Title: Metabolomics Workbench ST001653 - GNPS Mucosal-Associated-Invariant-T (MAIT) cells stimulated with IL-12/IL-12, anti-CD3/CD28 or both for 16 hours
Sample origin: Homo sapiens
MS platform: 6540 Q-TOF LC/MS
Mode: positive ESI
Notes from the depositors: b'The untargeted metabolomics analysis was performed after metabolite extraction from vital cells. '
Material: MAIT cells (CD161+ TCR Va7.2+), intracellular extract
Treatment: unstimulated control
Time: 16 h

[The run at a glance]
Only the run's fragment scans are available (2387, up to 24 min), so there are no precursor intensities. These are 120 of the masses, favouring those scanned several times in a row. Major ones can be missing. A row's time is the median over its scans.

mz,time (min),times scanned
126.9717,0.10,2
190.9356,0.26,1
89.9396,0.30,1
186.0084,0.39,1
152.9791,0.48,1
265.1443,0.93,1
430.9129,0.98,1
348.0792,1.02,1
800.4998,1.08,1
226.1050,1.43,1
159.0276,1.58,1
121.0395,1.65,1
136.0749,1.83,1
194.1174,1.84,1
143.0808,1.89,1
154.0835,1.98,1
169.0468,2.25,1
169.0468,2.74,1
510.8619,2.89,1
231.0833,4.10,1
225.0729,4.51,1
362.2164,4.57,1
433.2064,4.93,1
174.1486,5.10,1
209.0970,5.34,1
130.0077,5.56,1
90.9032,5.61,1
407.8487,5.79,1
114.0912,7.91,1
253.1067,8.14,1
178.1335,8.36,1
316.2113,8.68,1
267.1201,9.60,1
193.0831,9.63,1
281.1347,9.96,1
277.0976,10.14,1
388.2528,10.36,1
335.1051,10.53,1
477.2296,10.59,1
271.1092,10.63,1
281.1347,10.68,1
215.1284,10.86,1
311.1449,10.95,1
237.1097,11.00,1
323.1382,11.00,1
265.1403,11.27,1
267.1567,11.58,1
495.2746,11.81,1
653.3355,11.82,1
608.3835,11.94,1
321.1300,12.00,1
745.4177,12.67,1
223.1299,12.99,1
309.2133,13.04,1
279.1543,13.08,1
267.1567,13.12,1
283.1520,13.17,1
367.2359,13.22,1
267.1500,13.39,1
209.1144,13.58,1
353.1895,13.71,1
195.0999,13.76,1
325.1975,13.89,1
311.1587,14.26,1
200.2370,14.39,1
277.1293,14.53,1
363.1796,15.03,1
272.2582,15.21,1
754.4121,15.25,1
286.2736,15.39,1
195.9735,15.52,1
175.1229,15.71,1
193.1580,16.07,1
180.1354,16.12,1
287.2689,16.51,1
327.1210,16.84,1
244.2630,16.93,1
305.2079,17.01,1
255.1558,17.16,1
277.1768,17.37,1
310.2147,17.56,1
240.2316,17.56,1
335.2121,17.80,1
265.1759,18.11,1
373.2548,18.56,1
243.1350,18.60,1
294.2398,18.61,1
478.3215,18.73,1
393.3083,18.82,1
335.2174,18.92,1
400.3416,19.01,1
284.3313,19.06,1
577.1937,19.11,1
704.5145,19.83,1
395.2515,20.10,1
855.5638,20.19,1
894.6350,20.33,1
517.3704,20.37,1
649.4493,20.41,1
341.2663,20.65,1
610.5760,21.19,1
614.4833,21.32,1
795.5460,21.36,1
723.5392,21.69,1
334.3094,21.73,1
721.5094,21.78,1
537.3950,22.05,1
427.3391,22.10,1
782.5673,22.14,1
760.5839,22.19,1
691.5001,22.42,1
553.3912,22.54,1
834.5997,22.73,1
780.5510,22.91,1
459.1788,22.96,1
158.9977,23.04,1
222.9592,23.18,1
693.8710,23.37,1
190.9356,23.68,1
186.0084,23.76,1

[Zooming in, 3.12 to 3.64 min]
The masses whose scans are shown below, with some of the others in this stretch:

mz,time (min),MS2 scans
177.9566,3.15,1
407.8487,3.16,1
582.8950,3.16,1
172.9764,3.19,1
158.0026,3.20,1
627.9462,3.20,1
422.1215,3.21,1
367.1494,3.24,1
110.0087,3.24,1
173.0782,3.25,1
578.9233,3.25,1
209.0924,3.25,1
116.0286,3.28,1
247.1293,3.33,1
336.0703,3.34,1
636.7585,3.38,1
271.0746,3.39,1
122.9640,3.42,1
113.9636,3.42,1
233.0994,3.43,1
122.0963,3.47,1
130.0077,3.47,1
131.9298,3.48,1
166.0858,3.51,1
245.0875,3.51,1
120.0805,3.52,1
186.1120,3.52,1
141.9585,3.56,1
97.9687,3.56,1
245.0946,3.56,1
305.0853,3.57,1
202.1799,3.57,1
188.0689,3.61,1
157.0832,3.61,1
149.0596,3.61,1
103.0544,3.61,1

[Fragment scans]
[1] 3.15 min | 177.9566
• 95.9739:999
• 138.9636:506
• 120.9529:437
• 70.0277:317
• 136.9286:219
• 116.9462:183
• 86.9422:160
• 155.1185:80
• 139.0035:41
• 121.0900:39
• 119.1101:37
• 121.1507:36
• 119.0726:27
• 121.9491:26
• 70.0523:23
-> Reads as inorganic or metal-containing ion. (p = 0.65)

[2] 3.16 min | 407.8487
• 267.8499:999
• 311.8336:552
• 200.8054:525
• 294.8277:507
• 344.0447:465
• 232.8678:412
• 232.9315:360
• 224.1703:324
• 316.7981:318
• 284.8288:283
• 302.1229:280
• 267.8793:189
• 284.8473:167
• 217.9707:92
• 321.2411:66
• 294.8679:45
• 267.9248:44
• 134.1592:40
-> Reads as inorganic or metal-containing ion. (p = 0.65)

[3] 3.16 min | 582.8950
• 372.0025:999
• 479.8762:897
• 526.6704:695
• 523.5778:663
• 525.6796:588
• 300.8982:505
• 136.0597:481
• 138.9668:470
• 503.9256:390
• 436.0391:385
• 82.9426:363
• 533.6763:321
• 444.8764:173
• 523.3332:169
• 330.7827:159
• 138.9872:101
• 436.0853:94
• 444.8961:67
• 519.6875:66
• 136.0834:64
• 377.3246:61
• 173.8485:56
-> Reads as inorganic or metal-containing ion. (p = 0.65)

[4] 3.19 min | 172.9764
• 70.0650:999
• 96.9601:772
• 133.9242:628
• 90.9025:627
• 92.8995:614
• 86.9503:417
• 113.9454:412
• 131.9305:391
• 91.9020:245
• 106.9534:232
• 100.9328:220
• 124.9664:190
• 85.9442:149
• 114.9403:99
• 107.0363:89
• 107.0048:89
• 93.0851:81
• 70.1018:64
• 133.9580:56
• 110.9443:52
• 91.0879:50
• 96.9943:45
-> Reads as inorganic or metal-containing ion. (p = 0.65)

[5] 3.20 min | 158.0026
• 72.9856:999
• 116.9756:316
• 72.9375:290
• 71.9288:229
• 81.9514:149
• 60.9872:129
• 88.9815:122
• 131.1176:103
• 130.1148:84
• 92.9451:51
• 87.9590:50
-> Reads as inorganic or metal-containing ion. (p = 0.80)

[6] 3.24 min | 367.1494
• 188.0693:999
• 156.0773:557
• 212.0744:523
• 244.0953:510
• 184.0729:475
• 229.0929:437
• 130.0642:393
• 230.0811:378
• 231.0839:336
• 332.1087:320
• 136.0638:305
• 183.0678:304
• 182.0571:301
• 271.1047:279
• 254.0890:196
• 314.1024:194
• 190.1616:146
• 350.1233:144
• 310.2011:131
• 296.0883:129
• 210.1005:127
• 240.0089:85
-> Mass differences fit NH3 to 350.1233.

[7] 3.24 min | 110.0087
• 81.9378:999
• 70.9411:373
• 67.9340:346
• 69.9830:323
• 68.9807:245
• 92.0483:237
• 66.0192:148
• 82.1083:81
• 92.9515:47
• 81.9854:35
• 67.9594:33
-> Reads as inorganic or metal-containing ion. (p = 0.65)

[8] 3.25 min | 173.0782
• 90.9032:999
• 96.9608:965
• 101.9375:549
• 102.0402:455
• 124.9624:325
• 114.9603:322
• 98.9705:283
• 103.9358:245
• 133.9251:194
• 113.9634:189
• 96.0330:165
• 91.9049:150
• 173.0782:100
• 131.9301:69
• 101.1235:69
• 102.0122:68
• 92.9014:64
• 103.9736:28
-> Reads as inorganic or metal-containing ion. This scan alone may not settle the call. (p = 0.78)

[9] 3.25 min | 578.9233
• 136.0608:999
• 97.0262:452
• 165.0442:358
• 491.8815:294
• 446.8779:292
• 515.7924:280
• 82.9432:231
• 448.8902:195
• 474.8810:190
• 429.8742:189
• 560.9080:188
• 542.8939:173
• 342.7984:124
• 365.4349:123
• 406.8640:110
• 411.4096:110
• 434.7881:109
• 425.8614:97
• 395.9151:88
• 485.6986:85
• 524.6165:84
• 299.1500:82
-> Reads as inorganic or metal-containing ion. (p = 0.65)

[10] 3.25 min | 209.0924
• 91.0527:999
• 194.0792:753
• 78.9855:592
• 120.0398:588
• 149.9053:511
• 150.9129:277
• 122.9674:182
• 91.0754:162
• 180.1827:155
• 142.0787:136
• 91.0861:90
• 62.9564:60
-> Composition C10H13N2O3+; not identified further. This scan alone may not settle the call. Some main peaks are unassigned, so the spectrum may be mixed.

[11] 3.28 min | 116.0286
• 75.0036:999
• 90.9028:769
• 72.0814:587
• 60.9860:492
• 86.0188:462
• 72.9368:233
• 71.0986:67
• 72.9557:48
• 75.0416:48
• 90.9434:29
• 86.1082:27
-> Mass differences fit CH2O to 86.0188.

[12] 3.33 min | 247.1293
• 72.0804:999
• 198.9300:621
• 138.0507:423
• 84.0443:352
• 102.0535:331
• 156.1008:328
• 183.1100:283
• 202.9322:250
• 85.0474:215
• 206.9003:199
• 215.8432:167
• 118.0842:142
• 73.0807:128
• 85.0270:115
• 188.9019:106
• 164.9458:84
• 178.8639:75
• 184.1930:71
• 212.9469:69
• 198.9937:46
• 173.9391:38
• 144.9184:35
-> Ion formula probably C10H19N2O5+.

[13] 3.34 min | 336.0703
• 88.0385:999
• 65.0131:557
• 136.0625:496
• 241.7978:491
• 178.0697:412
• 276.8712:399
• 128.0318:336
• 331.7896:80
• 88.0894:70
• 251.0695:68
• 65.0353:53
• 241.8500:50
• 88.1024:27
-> Not annotated.

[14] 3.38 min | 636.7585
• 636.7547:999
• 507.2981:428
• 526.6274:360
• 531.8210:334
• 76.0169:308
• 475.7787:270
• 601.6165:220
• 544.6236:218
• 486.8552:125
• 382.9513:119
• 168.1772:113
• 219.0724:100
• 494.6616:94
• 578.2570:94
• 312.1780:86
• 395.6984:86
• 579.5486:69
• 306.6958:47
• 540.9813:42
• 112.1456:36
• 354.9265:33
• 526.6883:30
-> Reads as inorganic or metal-containing ion. (p = 0.65)

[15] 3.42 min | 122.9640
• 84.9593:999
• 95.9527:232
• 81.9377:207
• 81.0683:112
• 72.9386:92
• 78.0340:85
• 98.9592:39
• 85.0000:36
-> Reads as inorganic or metal-containing ion. (p = 0.80)

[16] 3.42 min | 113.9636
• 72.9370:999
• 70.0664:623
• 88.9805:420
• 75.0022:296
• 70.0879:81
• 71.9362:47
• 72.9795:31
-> Reads as inorganic or metal-containing ion. This scan alone may not settle the call. (p = 0.77)

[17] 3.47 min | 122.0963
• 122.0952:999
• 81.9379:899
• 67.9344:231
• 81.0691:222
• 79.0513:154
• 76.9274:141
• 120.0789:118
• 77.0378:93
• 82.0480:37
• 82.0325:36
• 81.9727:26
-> Ion formula probably C8H12N+. This scan alone may not settle the call. Some main peaks are unassigned, so the spectrum may be mixed.

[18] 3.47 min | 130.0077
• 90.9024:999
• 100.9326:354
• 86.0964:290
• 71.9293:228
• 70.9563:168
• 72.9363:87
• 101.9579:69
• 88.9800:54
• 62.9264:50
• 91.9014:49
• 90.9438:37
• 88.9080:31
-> Reads as inorganic or metal-containing ion. (p = 0.80)

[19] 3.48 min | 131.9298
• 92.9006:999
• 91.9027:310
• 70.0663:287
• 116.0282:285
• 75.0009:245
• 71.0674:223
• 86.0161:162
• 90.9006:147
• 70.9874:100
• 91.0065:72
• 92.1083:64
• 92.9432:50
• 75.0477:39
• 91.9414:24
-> Reads as inorganic or metal-containing ion. This scan alone may not settle the call. (p = 0.76)

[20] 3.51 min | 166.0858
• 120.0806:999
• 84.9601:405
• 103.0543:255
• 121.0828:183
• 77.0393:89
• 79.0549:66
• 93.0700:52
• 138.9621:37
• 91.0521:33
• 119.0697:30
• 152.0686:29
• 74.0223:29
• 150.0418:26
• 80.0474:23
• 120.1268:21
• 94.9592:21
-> [M+H]+ of C9H11NO2; best candidate, uncertain: Phenylalanine, NC(Cc1ccccc1)C(=O)O. (p = 0.58). Class: Carboxylic acids and derivatives.
Peaks: 77.0393 = C6H5+ (loss of C3H7NO2); 79.0549 = C6H7+ (loss of C3H5NO2); 93.0700 = C7H9+ (loss of C2H3NO2); 103.0543 = C8H7+ (loss of CH5NO2); 120.0806 = C8H10N+ (loss of CH2O2)
Possible structures for C9H11NO2 [M+H]+ (probability): 58% Phenylalanine, NC(Cc1ccccc1)C(=O)O; 42% none of these

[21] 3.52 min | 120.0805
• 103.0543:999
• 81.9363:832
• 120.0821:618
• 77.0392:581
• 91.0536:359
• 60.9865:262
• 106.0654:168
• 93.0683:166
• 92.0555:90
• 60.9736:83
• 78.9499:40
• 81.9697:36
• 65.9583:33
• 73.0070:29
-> Composition C8H10N+; not identified further. Possibly formed in the source. (p = 1.00).
Peaks: 77.0392 = C6H5+ (loss of C2H5N); 91.0536 = C7H7+ (loss of CH3N); 103.0543 = C8H7+ (loss of NH3); 106.0654 = C7H8N+ (loss of CH2)

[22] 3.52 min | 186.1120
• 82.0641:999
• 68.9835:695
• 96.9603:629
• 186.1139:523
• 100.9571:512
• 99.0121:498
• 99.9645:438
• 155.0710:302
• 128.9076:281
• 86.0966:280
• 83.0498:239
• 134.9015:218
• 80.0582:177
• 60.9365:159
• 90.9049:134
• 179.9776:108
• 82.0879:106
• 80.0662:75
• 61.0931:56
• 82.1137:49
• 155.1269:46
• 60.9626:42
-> No annotation.

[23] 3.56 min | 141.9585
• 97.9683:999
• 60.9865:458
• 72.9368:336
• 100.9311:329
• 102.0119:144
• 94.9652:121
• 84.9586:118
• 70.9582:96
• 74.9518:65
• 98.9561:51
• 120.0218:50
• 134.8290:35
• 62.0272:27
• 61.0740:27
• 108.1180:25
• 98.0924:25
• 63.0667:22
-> Reads as inorganic or metal-containing ion. (p = 0.80)

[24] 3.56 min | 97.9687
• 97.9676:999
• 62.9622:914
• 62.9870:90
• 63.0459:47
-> Reads as inorganic or metal-containing ion. This scan alone may not settle the call. (p = 0.78)

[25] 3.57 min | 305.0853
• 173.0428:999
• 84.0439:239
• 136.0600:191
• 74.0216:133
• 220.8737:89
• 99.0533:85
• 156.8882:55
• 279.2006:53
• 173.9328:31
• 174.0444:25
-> Ion formula probably C11H14N4NaO5+. (p = 0.50).
Peaks: 84.0439 = C4H6NO+; 99.0533 = C2H8N2NaO+; 136.0600 = C4H10NO4+; 173.0428 = C6H6N4NaO+

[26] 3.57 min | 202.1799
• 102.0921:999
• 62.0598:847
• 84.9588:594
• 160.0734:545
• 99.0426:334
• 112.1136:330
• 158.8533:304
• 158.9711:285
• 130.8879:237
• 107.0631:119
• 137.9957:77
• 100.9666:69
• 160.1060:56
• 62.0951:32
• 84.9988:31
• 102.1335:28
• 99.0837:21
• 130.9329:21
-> [M+H]+ of C11H23NO2; best candidate, uncertain: 4-Hydroxy-1-(2-hydroxyethyl)-2,2,6,6-tetramethylpiperidine, CC1(C)CC(O)CC(C)(C)N1CCO. Some main peaks are unassigned, so the spectrum may be mixed.

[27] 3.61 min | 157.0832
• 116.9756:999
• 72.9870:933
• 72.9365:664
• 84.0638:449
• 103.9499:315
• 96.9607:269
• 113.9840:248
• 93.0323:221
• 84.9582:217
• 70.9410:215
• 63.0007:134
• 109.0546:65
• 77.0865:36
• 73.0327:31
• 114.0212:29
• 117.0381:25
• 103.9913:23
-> Reads as inorganic or metal-containing ion. (p = 0.80)

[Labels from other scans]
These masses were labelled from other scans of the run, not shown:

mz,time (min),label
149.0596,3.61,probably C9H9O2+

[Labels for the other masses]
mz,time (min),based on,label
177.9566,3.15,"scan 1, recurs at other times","probably an inorganic or metal-containing ion (perhaps background, or a peak's tail)"
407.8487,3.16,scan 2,probably an inorganic or metal-containing ion
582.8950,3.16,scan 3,probably an inorganic or metal-containing ion
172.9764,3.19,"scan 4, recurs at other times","probably an inorganic or metal-containing ion (perhaps background, or a peak's tail)"
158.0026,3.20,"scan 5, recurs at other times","probably an inorganic or metal-containing ion (perhaps background, or a peak's tail)"
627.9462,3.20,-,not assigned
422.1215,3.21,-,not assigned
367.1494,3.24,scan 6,not assigned
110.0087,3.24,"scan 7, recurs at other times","probably an inorganic or metal-containing ion (perhaps background, or a peak's tail)"
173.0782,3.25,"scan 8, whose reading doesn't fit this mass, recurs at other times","not assigned (perhaps background, or a peak's tail)"
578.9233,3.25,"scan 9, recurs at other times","probably an inorganic or metal-containing ion (perhaps background, or a peak's tail)"
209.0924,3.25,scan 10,probably C10H13N2O3+ (the spectrum may be mixed)
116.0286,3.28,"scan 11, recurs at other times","not assigned (perhaps background, or a peak's tail)"
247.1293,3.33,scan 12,tentatively C10H19N2O5+
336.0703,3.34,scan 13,not assigned
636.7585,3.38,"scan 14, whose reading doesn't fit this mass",not assigned
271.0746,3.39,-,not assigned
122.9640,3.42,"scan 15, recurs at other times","probably an inorganic or metal-containing ion (perhaps background, or a peak's tail)"
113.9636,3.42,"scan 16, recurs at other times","probably an inorganic or metal-containing ion (perhaps background, or a peak's tail)"
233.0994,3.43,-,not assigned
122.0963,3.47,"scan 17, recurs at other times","tentatively C8H12N+ (the spectrum may be mixed) (perhaps background, or a peak's tail)"
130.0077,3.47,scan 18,probably an inorganic or metal-containing ion
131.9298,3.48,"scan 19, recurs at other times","probably an inorganic or metal-containing ion (perhaps background, or a peak's tail)"
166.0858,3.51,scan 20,"tentatively Phenylalanine, C9H11NO2 [M+H]+"
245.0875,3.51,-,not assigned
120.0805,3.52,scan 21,C8H10N+
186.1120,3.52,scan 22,not assigned
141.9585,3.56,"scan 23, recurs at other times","probably an inorganic or metal-containing ion (perhaps background, or a peak's tail)"
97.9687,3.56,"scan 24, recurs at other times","probably an inorganic or metal-containing ion (perhaps background, or a peak's tail)"
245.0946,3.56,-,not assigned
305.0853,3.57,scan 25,tentatively C11H14N4NaO5+
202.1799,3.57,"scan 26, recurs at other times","tentatively 4-Hydroxy-1-(2-hydroxyethyl)-2,2,6,6-tetramethylpiperidine, C11H23NO2 [M+H]+ (the spectrum may be mixed), usually a lab contaminant (perhaps background, or a peak's tail)"
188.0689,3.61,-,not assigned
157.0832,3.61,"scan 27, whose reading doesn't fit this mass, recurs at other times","not assigned (perhaps background, or a peak's tail)"
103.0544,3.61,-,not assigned